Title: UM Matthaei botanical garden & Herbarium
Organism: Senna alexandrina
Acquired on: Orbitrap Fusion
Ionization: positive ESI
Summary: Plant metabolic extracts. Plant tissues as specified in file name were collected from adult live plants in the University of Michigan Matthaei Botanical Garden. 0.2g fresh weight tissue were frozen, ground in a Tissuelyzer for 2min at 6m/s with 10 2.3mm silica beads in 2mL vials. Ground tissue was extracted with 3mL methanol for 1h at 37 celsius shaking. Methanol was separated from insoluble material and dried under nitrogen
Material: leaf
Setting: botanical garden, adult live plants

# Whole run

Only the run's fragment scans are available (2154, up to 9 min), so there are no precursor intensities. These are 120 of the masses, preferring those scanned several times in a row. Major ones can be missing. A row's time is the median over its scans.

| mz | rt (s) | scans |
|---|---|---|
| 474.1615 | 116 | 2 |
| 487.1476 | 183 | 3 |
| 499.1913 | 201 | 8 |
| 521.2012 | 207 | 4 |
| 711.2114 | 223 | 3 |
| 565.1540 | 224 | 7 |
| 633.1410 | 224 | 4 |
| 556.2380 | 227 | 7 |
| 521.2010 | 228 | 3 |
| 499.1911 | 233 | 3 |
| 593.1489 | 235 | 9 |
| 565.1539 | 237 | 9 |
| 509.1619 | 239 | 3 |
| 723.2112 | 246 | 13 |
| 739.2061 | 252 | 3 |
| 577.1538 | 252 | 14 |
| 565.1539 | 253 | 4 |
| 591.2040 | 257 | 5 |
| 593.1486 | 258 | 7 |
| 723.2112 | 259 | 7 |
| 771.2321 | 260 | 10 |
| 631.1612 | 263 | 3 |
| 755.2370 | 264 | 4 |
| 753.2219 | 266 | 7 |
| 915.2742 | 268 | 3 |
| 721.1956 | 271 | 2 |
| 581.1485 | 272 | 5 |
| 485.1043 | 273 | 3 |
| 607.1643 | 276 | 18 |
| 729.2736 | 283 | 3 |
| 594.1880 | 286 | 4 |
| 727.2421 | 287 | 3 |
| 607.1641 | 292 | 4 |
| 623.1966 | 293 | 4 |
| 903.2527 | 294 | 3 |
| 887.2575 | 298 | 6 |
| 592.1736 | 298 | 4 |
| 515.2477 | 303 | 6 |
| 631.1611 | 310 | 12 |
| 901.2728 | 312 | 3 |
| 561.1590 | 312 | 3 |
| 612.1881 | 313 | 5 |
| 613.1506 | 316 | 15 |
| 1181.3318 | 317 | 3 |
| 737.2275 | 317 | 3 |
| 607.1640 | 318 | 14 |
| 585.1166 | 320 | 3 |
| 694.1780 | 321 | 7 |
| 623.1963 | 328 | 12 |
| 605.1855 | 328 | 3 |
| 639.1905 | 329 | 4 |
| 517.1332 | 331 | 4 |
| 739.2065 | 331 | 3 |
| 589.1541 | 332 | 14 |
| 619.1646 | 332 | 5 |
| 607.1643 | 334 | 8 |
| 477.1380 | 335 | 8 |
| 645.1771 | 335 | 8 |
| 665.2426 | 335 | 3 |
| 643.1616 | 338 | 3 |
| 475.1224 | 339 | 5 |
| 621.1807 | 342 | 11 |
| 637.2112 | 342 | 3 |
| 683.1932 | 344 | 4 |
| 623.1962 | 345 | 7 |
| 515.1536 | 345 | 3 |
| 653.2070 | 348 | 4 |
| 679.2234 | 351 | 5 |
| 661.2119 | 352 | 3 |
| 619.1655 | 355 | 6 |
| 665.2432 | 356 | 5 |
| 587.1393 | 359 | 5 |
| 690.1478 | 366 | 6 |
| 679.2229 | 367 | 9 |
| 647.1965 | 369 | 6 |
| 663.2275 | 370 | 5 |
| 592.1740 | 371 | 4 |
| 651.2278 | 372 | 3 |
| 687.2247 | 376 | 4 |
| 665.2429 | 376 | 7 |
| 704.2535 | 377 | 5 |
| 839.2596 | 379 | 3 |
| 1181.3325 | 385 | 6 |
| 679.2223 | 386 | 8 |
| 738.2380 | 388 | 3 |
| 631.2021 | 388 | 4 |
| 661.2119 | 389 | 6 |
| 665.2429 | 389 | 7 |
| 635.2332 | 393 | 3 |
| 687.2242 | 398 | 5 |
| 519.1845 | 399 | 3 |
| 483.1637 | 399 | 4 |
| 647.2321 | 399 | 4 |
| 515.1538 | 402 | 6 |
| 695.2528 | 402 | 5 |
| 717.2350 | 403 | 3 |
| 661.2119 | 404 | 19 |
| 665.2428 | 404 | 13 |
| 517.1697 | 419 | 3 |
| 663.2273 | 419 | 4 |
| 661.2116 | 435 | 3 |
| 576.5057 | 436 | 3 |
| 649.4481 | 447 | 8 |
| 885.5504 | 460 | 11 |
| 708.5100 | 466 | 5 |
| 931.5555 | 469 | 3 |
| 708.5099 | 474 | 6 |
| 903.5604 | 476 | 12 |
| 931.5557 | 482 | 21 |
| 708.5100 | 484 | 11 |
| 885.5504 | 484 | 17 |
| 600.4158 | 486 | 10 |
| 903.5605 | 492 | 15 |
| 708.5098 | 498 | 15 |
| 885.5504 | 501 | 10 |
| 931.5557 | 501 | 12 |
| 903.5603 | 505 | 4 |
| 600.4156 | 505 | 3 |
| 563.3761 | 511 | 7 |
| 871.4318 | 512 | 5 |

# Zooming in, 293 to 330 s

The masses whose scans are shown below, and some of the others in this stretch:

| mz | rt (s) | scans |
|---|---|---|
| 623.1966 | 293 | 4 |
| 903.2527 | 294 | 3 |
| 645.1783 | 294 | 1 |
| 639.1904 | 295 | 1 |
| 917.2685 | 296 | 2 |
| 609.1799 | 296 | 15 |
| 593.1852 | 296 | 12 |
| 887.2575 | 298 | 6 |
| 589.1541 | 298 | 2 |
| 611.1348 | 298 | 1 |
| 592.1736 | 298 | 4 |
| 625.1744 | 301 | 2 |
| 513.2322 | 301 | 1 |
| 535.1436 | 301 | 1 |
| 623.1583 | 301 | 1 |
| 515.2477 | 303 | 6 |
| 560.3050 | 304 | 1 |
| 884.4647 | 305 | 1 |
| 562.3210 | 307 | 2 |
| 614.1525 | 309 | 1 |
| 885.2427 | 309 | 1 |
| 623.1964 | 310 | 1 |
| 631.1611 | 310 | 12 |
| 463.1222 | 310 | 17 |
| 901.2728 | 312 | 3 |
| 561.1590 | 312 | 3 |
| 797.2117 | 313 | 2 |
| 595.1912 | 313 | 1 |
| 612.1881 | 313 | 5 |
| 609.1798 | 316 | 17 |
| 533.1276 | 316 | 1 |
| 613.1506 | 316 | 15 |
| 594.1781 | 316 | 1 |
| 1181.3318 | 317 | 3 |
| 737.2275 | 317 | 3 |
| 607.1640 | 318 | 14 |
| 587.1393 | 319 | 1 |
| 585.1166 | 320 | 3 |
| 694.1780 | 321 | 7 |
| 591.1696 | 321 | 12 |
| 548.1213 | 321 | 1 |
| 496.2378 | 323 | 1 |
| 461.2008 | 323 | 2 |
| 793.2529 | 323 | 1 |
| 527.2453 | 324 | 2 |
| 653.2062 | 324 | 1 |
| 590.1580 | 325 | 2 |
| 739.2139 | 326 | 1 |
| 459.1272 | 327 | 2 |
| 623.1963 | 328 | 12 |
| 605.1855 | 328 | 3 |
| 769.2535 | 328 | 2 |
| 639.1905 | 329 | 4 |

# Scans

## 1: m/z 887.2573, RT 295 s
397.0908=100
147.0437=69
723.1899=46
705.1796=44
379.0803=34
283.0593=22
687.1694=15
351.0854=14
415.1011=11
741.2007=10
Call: Ion C42H47O21+, likely [M+H]+ of C42H46O21; structure open.
Annotated peaks:
- m/z 741.2007 C36H37O17+
- m/z 723.1899 C36H35O16+
- m/z 705.1796 C36H33O15+
- m/z 415.1011 C21H19O9+
- m/z 397.0908 C21H17O8+
- m/z 379.0803 C21H15O7+
- m/z 351.0854 C20H15O6+
- m/z 283.0593 C16H11O5+
- m/z 147.0437 C9H7O2+

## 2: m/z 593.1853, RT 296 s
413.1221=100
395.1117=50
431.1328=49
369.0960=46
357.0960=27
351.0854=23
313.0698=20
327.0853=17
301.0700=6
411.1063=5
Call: Ion C28H33O14+, likely [M+H]+ of C28H32O14; structure open. Likely class: Flavonoids.
Annotated peaks:
- m/z 431.1328 C22H23O9+
- m/z 413.1221 C22H21O8+
- m/z 411.1063 C22H19O8+
- m/z 395.1117 C22H19O7+
- m/z 369.0960 C20H17O7+
- m/z 357.0960 C19H17O7+
- m/z 351.0854 C20H15O6+
- m/z 327.0853 C18H15O6+
- m/z 301.0700 C16H13O6+
Chance of each structure for C28H32O14 [M+H]+:
- COc1cc(-c2cc(=O)c3c(O)c(C4CC(O)C(O)C(C)O4)c(OC4OC(CO)C(O)C(O)C4O)cc3o2)ccc1O: 0.18
- Torosaflavone B 3'-O-glucopyranoside, COc1ccc(-c2cc(=O)c3c(O)c(C4CC(O)C(O)C(C)O4)c(O)cc3o2)cc1OC1OC(CO)C(O)C(O)C1O: 0.05
- none of these: 0.77

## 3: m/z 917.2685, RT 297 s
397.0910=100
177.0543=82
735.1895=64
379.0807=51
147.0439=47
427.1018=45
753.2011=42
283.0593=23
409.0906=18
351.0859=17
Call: Ion formula C43H49O22+; adduct and structure open. Likely class: Flavonoids.
Annotated peaks:
- m/z 753.2011 C37H37O17+
- m/z 735.1895 C37H35O16+
- m/z 427.1018 C22H19O9+
- m/z 409.0906 C22H17O8+
- m/z 397.0910 C21H17O8+
- m/z 379.0807 C21H15O7+
- m/z 351.0859 C20H15O6+
- m/z 283.0593 C16H11O5+
- m/z 177.0543 C10H9O3+
- m/z 147.0439 C9H7O2+

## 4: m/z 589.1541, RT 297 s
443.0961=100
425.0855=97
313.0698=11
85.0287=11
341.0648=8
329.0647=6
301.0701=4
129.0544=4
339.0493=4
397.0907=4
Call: Ion C28H29O14+, likely [M+H]+ of C28H28O14; structure open. Likely class: Flavonoids.
Annotated peaks:
- m/z 443.0961 C22H19O10+
- m/z 425.0855 C22H17O9+
- m/z 341.0648 C18H13O7+
- m/z 329.0647 C17H13O7+
- m/z 301.0701 C16H13O6+
- m/z 85.0287 C4H5O2+

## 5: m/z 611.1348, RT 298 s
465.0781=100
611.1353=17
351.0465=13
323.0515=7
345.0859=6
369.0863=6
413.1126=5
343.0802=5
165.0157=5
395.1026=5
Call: Appears at about the same time as scan 4, and the two masses fit one molecule, C28H28O14, as [M+H]+ there and [M+Na]+ here. Going by this scan only: Tentative formulas, best first: C25H27N2O16+, score 0.18. Precursor loses C6H10O4 to 465.0781.

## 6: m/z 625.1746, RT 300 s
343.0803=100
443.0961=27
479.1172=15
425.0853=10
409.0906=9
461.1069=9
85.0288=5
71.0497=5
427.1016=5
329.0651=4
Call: Ion formula C28H33O16+; adduct and structure open. Likely class: Flavonoids.
Annotated peaks:
- m/z 479.1172 C22H23O12+
- m/z 461.1069 C22H21O11+
- m/z 443.0961 C22H19O10+
- m/z 427.1016 C22H19O9+
- m/z 343.0803 C18H15O7+
- m/z 329.0651 C17H13O7+
- m/z 85.0288 C4H5O2+
- m/z 71.0497 C4H7O+

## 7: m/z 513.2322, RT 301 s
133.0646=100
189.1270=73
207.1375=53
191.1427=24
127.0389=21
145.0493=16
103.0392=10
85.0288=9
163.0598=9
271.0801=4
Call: Ion formula C25H37O11+; adduct and structure open.
Annotated peaks:
- m/z 271.0801 C12H15O7+
- m/z 207.1375 C13H19O2+
- m/z 191.1427 C13H19O+
- m/z 189.1270 C13H17O+
- m/z 163.0598 C6H11O5+
- m/z 145.0493 C6H9O4+
- m/z 133.0646 C9H9O+
- m/z 127.0389 C6H7O3+
- m/z 103.0392 C4H7O3+
- m/z 85.0288 C4H5O2+
Chance of each structure for C25H38O12 [M+H-H2O]+:
- CC1=CC(=O)CC(C)(C)C1(O)C=CC(C)OC1OC(COC(=O)CC(C)(O)CC(=O)O)C(O)C(O)C1O: 0.12
- none of these: 0.88

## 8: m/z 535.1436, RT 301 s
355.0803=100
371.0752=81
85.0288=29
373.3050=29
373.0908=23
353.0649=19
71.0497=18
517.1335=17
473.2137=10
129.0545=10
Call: Ion C25H27O13+, likely [M+H]+ of C25H26O13; structure open.
Annotated peaks:
- m/z 517.1335 C25H25O12+
- m/z 373.0908 C19H17O8+
- m/z 371.0752 C19H15O8+
- m/z 355.0803 C19H15O7+
- m/z 353.0649 C19H13O7+
- m/z 129.0545 C6H9O3+
- m/z 85.0288 C4H5O2+
- m/z 71.0497 C4H7O+

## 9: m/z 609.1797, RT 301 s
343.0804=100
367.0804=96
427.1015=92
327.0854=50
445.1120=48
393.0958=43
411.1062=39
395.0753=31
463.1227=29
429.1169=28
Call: [M+H]+ of C28H32O15; a weak lead is COc1cc2oc(-c3ccc(O)c(O)c3)cc(=O)c2c(O)c1C1OC(CO)C(O)C(O)C1OC1OC(C)C(O)C(O)C1O or something close to it. Likely class: Flavonoids.
Annotated peaks:
- m/z 463.1227 C22H23O11+
- m/z 445.1120 C22H21O10+
- m/z 429.1169 C22H21O9+
- m/z 427.1015 C22H19O9+
- m/z 411.1062 C22H19O8+
- m/z 367.0804 C20H15O7+
- m/z 343.0804 C18H15O7+
- m/z 327.0854 C18H15O6+

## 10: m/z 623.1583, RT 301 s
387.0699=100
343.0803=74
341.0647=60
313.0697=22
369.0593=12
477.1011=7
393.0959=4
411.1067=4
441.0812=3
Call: Best ion formula, uncertain: C28H31O16+.
Annotated peaks:
- m/z 477.1011 C22H21O12+
- m/z 393.0959 C22H17O7+
- m/z 387.0699 C19H15O9+
- m/z 369.0593 C19H13O8+
- m/z 343.0803 C18H15O7+
- m/z 341.0647 C18H13O7+

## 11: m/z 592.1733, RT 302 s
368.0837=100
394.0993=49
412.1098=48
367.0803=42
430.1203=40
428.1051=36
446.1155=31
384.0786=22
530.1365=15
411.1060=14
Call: Ion formula C28H31O14+; adduct and structure open. What was isolated is the M+1 isotope of that ion.

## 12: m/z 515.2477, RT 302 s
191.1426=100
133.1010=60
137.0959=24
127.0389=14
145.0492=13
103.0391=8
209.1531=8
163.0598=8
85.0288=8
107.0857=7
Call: Level 3: related to the [M+H]+ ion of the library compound, CC1=C(C=CC(C)OC2OC(CO)C(O)C(O)C2OC2OCC(O)(CO)C2O)C(C)(C)CC(=O)C1, with +C (+12.0000 Da). Likely C25H38O11, observed as [M+H]+. The scaffold is a hypothesis.
Annotated peaks:
- m/z 209.1531 C13H21O2+
- m/z 191.1426 C13H19O+
- m/z 145.0492 C6H9O4+
- m/z 137.0959 C9H13O+
- m/z 133.1010 C10H13+
- m/z 107.0857 C8H11+
- m/z 85.0288 C4H5O2+

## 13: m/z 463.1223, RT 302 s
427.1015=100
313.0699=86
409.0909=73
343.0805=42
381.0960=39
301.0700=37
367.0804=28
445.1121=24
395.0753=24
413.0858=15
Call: Ion formula C22H23O11+; adduct and structure open. Likely class: Flavonoids.
Annotated peaks:
- m/z 445.1121 C22H21O10+
- m/z 427.1015 C22H19O9+
- m/z 413.0858 C21H17O9+
- m/z 409.0909 C22H17O8+
- m/z 395.0753 C21H15O8+
- m/z 381.0960 C21H17O7+
- m/z 367.0804 C20H15O7+
- m/z 343.0805 C18H15O7+
- m/z 301.0700 C16H13O6+

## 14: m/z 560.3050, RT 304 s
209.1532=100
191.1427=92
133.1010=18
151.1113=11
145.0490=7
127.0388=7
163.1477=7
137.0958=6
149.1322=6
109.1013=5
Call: Ion C27H46NO11+, likely [M+NH4]+ of C27H42O11; structure open.
Annotated peaks:
- m/z 209.1532 C13H21O2+
- m/z 191.1427 C13H19O+
- m/z 163.1477 C12H19+
- m/z 151.1113 C10H15O+
- m/z 149.1322 C11H17+
- m/z 145.0490 C6H9O4+
- m/z 137.0958 C9H13O+
- m/z 133.1010 C10H13+
- m/z 127.0388 C6H7O3+
- m/z 109.1013 C8H13+

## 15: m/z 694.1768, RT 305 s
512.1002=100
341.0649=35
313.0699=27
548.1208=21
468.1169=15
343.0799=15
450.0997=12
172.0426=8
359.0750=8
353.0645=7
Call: Ion C31H36NO15S+, likely [M+H]+ of C31H35NO15S; structure open.
Annotated peaks:
- m/z 468.1169 C17H26NO12S+
- m/z 450.0997 C24H20NO6S+
- m/z 172.0426 C7H10NO2S+

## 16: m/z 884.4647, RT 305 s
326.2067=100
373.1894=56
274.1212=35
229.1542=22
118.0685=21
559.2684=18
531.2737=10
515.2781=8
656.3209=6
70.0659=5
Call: Best ion formula, uncertain: C44H70NO17+. Another ion of the same compound would help confirm this.

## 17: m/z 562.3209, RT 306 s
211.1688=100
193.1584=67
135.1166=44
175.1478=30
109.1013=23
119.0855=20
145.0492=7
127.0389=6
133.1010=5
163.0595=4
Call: Ion C27H48NO11+, likely [M+NH4]+ of C27H44O11; structure open.
Annotated peaks:
- m/z 211.1688 C13H23O2+
- m/z 193.1584 C13H21O+
- m/z 175.1478 C13H19+
- m/z 163.0595 C6H11O5+
- m/z 145.0492 C6H9O4+
- m/z 135.1166 C10H15+
- m/z 133.1010 C10H13+
- m/z 127.0389 C6H7O3+
- m/z 119.0855 C9H11+
- m/z 109.1013 C8H13+

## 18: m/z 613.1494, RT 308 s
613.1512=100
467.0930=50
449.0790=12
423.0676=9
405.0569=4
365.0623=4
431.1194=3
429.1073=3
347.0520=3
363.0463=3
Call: [M+Na]+ of C28H30O14; a weak lead is 3'-O-Methylmaysin, COc1cc(-c2cc(=O)c3c(O)c(C4OC(C)C(=O)C(O)C4OC4OC(C)C(O)C(O)C4O)c(O)cc3o2)ccc1O or something close to it. Likely class: Flavonoids.
Annotated peaks:
- m/z 613.1512 C28H30NaO14+ precursor
- m/z 467.0930 C22H20NaO10+
- m/z 431.1194 C18H23O12+
- m/z 423.0676 C20H16NaO9+
- m/z 405.0569 C20H14NaO8+
- m/z 365.0623 C18H14NaO7+
- m/z 363.0463 C18H12NaO7+
- m/z 347.0520 C18H12NaO6+

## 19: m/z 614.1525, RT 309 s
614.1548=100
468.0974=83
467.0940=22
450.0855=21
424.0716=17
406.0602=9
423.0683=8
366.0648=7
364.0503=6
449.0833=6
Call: Best ion formula, uncertain: C28H30NaO14+. What was isolated is the M+1 isotope of that ion.

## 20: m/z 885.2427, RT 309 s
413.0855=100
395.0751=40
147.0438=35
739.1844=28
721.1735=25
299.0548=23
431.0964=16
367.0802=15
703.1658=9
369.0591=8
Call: Ion C42H45O21+, likely [M+H]+ of C42H44O21; structure open. Likely class: Flavonoids.
Annotated peaks:
- m/z 739.1844 C36H35O17+
- m/z 721.1735 C36H33O16+
- m/z 703.1658 C36H31O15+
- m/z 431.0964 C21H19O10+
- m/z 413.0855 C21H17O9+
- m/z 395.0751 C21H15O8+
- m/z 369.0591 C19H13O8+
- m/z 367.0802 C20H15O7+
- m/z 299.0548 C16H11O6+
- m/z 147.0438 C9H7O2+

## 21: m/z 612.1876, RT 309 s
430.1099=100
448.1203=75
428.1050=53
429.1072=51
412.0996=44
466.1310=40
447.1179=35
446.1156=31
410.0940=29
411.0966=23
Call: Tentative formulas, best first: C22H34N3O17+, score 0.32. Precursor loses C6H10O4 to 466.1310.

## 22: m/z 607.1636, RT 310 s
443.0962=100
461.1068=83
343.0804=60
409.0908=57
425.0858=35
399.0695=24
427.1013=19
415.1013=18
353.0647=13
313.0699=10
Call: Ion C28H31O15+, likely [M+H]+ of C28H30O15; structure open. Likely class: Flavonoids.
Annotated peaks:
- m/z 461.1068 C22H21O11+
- m/z 443.0962 C22H19O10+
- m/z 427.1013 C22H19O9+
- m/z 425.0858 C22H17O9+
- m/z 415.1013 C21H19O9+
- m/z 409.0908 C22H17O8+
- m/z 399.0695 C20H15O9+
- m/z 353.0647 C19H13O7+
- m/z 343.0804 C18H15O7+

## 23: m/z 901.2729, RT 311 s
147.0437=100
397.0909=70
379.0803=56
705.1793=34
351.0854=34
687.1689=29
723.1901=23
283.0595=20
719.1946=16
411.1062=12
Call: Ion C43H49O21+, likely [M+H]+ of C43H48O21; structure open.
Annotated peaks:
- m/z 723.1901 C36H35O16+
- m/z 719.1946 C37H35O15+
- m/z 705.1793 C36H33O15+
- m/z 411.1062 C22H19O8+
- m/z 397.0909 C21H17O8+
- m/z 379.0803 C21H15O7+
- m/z 351.0854 C20H15O6+
- m/z 283.0595 C16H11O5+
- m/z 147.0437 C9H7O2+

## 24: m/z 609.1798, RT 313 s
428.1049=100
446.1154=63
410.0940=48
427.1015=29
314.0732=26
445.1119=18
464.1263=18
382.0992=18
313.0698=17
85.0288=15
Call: Ion formula C28H33O15+; adduct and structure open. Some main peaks are unassigned, so the spectrum may be mixed.

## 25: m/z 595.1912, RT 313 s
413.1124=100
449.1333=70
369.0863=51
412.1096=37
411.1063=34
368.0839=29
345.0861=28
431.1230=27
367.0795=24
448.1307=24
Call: Precursor loses C6H10O4 to 449.1333.

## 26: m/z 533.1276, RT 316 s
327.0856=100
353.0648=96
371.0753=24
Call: Ion formula C25H25O13+; adduct and structure open.
Annotated peaks:
- m/z 371.0753 C19H15O8+
- m/z 353.0648 C19H13O7+
- m/z 327.0856 C18H15O6+

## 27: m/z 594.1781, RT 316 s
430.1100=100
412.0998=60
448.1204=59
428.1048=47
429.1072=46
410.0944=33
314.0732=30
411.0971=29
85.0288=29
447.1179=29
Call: Tentative formulas, best first: C22H32N3O16+, score 0.39. Precursor loses C6H10O4 to 448.1204. Small ions: 85.0288 C4H5O2+.

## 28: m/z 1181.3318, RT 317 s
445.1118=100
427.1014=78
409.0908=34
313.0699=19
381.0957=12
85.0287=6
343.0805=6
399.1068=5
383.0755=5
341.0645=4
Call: Ion formula C56H61O28+; adduct and structure open.
Annotated peaks:
- m/z 445.1118 C22H21O10+
- m/z 427.1014 C22H19O9+
- m/z 409.0908 C22H17O8+
- m/z 399.1068 C21H19O8+
- m/z 383.0755 C20H15O8+
- m/z 381.0957 C21H17O7+
- m/z 343.0805 C18H15O7+
- m/z 85.0287 C4H5O2+
Chance of each structure for C28H30O14 [2M+H]+:
- COc1cc(-c2cc(=O)c3c(O)c(C4OC(C)C(O)C(=O)C4OC4OC(C)C(O)C(O)C4O)c(O)cc3o2)ccc1O (in silico): 0.10
- none of these: 0.90

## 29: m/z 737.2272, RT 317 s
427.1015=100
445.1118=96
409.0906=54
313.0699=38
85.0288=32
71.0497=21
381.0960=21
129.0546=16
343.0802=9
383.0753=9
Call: Ion C34H41O18+, likely [M+H]+ of C34H40O18; structure open. Likely class: Flavonoids.
Annotated peaks:
- m/z 445.1118 C22H21O10+
- m/z 427.1015 C22H19O9+
- m/z 409.0906 C22H17O8+
- m/z 383.0753 C20H15O8+
- m/z 381.0960 C21H17O7+
- m/z 343.0802 C18H15O7+
- m/z 129.0546 C6H9O3+
- m/z 85.0288 C4H5O2+
- m/z 71.0497 C4H7O+

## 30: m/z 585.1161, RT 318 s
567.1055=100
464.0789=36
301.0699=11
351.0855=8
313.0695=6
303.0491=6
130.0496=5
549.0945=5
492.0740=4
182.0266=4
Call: Tentative formulas, best first: C27H25N2O11S+, score 0.17. Precursor loses H2O to 567.1055.

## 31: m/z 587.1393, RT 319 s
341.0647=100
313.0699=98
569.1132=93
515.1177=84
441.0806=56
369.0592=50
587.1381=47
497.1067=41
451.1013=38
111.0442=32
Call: Ion formula C28H27O14+; adduct and structure open. Another ion of the same compound would help confirm this.
Annotated peaks:
- m/z 587.1381 C28H27O14+ precursor
- m/z 515.1177 C25H23O12+
- m/z 497.1067 C25H21O11+
- m/z 451.1013 C24H19O9+
- m/z 441.0806 C22H17O10+
- m/z 369.0592 C19H13O8+
- m/z 341.0647 C18H13O7+
- m/z 111.0442 C6H7O2+

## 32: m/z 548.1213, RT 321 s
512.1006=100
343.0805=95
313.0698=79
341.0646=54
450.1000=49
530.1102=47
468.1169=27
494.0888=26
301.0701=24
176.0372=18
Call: Precursor loses H2O to 530.1102, 2 H2O to 512.1006, 3 H2O to 494.0888.

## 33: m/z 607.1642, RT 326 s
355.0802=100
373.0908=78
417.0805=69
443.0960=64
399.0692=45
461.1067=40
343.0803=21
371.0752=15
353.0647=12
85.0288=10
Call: Ion C28H31O15+, likely [M+H]+ of C28H30O15; structure open. Likely class: Flavonoids.
Annotated peaks:
- m/z 461.1067 C22H21O11+
- m/z 443.0960 C22H19O10+
- m/z 417.0805 C20H17O10+
- m/z 373.0908 C19H17O8+
- m/z 371.0752 C19H15O8+
- m/z 355.0802 C19H15O7+
- m/z 353.0647 C19H13O7+
- m/z 343.0803 C18H15O7+
- m/z 85.0288 C4H5O2+

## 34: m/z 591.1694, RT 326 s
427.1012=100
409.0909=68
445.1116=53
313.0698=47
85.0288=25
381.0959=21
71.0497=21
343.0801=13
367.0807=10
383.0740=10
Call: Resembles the [M+H]+ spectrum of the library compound (CC1OC(c2c(O)cc3oc(-c4ccc(O)cc4)cc(=O)c3c2O)C(OC2OC(C)C(O)C(O)C2O)C(O)C1=O, m/z 561.1603); the precursor differs by +CH2O. Likely C28H30O14, observed as [M+H]+. The link is tentative.
Annotated peaks:
- m/z 445.1116 C22H21O10+
- m/z 427.1012 C22H19O9+
- m/z 409.0909 C22H17O8+
- m/z 381.0959 C21H17O7+
- m/z 343.0801 C18H15O7+
- m/z 85.0288 C4H5O2+
- m/z 71.0497 C4H7O+

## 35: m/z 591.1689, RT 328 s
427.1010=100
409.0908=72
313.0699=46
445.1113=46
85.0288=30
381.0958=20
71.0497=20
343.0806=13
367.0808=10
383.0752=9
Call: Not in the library, but it fragments like a known compound (CC1OC(c2c(O)cc3oc(-c4ccc(O)cc4)cc(=O)c3c2O)C(OC2OC(C)C(O)C(O)C2O)C(O)C1=O) offset by +30.0106 = +CH2O. Ion C28H31O14+, neutral C28H30O14. The formula is firmer than the structure.
Annotated peaks:
- m/z 445.1113 C22H21O10+
- m/z 427.1010 C22H19O9+
- m/z 409.0908 C22H17O8+
- m/z 383.0752 C20H15O8+
- m/z 381.0958 C21H17O7+
- m/z 343.0806 C18H15O7+
- m/z 85.0288 C4H5O2+
- m/z 71.0497 C4H7O+

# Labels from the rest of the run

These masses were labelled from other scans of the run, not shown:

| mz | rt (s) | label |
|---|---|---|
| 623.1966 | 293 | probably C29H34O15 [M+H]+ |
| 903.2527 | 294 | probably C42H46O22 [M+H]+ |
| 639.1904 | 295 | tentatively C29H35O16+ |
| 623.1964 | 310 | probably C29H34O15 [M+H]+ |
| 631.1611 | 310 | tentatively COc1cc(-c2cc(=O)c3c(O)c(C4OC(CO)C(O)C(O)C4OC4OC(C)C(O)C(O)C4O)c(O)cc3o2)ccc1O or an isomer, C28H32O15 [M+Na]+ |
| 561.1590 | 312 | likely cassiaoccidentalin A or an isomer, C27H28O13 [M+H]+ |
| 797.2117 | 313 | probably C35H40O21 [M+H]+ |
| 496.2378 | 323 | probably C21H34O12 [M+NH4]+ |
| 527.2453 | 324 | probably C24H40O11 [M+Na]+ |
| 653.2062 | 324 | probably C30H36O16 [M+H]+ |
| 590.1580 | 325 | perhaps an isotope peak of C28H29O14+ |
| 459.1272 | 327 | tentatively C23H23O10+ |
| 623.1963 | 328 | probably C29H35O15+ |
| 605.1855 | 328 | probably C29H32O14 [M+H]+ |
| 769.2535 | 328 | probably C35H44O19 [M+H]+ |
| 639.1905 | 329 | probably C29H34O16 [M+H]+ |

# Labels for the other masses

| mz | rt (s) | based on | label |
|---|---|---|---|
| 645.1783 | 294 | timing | probably [M+Na]+ of the molecule that gives 623.1966 (C29H34O15) |
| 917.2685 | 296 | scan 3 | C43H49O22+ |
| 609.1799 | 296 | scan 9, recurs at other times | tentatively COc1cc2oc(-c3ccc(O)c(O)c3)cc(=O)c2c(O)c1C1OC(CO)C(O)C(O)C1OC1OC(C)C(O)C(O)C1O or an isomer, C28H32O15 [M+H]+ (perhaps background, or a peak's tail) |
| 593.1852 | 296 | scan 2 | probably C28H32O14 [M+H]+ |
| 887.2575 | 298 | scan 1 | probably C42H46O21 [M+H]+ |
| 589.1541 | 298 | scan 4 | probably C28H28O14 [M+H]+ |
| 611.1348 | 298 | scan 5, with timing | probably [M+Na]+ of the molecule that gives 589.1541 (C28H28O14) |
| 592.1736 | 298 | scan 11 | perhaps an isotope peak of C28H31O14+ |
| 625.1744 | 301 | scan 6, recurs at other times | C28H33O16+ (perhaps background, or a peak's tail) |
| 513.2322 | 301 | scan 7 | C25H37O11+ |
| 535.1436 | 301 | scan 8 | probably C25H26O13 [M+H]+ |
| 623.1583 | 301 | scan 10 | tentatively C28H31O16+ |
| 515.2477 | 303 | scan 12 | probably C25H38O11 [M+H]+ |
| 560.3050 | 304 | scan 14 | probably C27H42O11 [M+NH4]+ |
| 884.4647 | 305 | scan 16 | tentatively C44H70NO17+ |
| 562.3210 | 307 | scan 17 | probably C27H44O11 [M+NH4]+ |
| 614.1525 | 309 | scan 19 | perhaps an isotope peak of C28H30NaO14+ |
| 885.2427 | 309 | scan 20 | probably C42H44O21 [M+H]+ |
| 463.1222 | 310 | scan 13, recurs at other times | C22H23O11+ (perhaps background, or a peak's tail) |
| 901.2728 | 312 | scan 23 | probably C43H48O21 [M+H]+ |
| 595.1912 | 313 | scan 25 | unassigned |
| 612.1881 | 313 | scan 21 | unassigned |
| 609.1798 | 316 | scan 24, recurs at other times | probably C28H33O15+ (the spectrum may be mixed) (perhaps background, or a peak's tail) |
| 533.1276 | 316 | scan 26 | C25H25O13+ |
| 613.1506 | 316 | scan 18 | tentatively 3'-O-Methylmaysin or an isomer, C28H30O14 [M+Na]+ |
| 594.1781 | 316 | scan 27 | unassigned |
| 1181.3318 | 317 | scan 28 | C56H61O28+ |
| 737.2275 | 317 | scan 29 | probably C34H40O18 [M+H]+ |
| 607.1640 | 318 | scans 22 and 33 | probably C28H30O15 [M+H]+ |
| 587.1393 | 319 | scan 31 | probably C28H27O14+ |
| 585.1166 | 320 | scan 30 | unassigned |
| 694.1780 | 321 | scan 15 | probably C31H35NO15S [M+H]+ |
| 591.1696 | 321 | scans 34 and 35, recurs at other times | probably C28H30O14 [M+H]+ (perhaps background, or a peak's tail) |
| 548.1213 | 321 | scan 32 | unassigned |
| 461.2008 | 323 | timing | probably [M+H-H2O]+ of the molecule that gives 496.2378 (C21H34O12) |
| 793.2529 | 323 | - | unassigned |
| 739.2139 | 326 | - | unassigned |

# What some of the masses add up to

- At 293 s, 2 masses probably come from one molecule, C29H34O15: 623.1966 [M+H]+ and 645.1783 [M+Na]+.
- At 298 s, 2 masses probably come from one molecule, C28H28O14: 589.1541 [M+H]+ and 611.1348 [M+Na]+.
- At 323 s, 2 masses probably come from one molecule, C21H34O12: 496.2378 [M+NH4]+ and 461.2008 [M+H-H2O]+.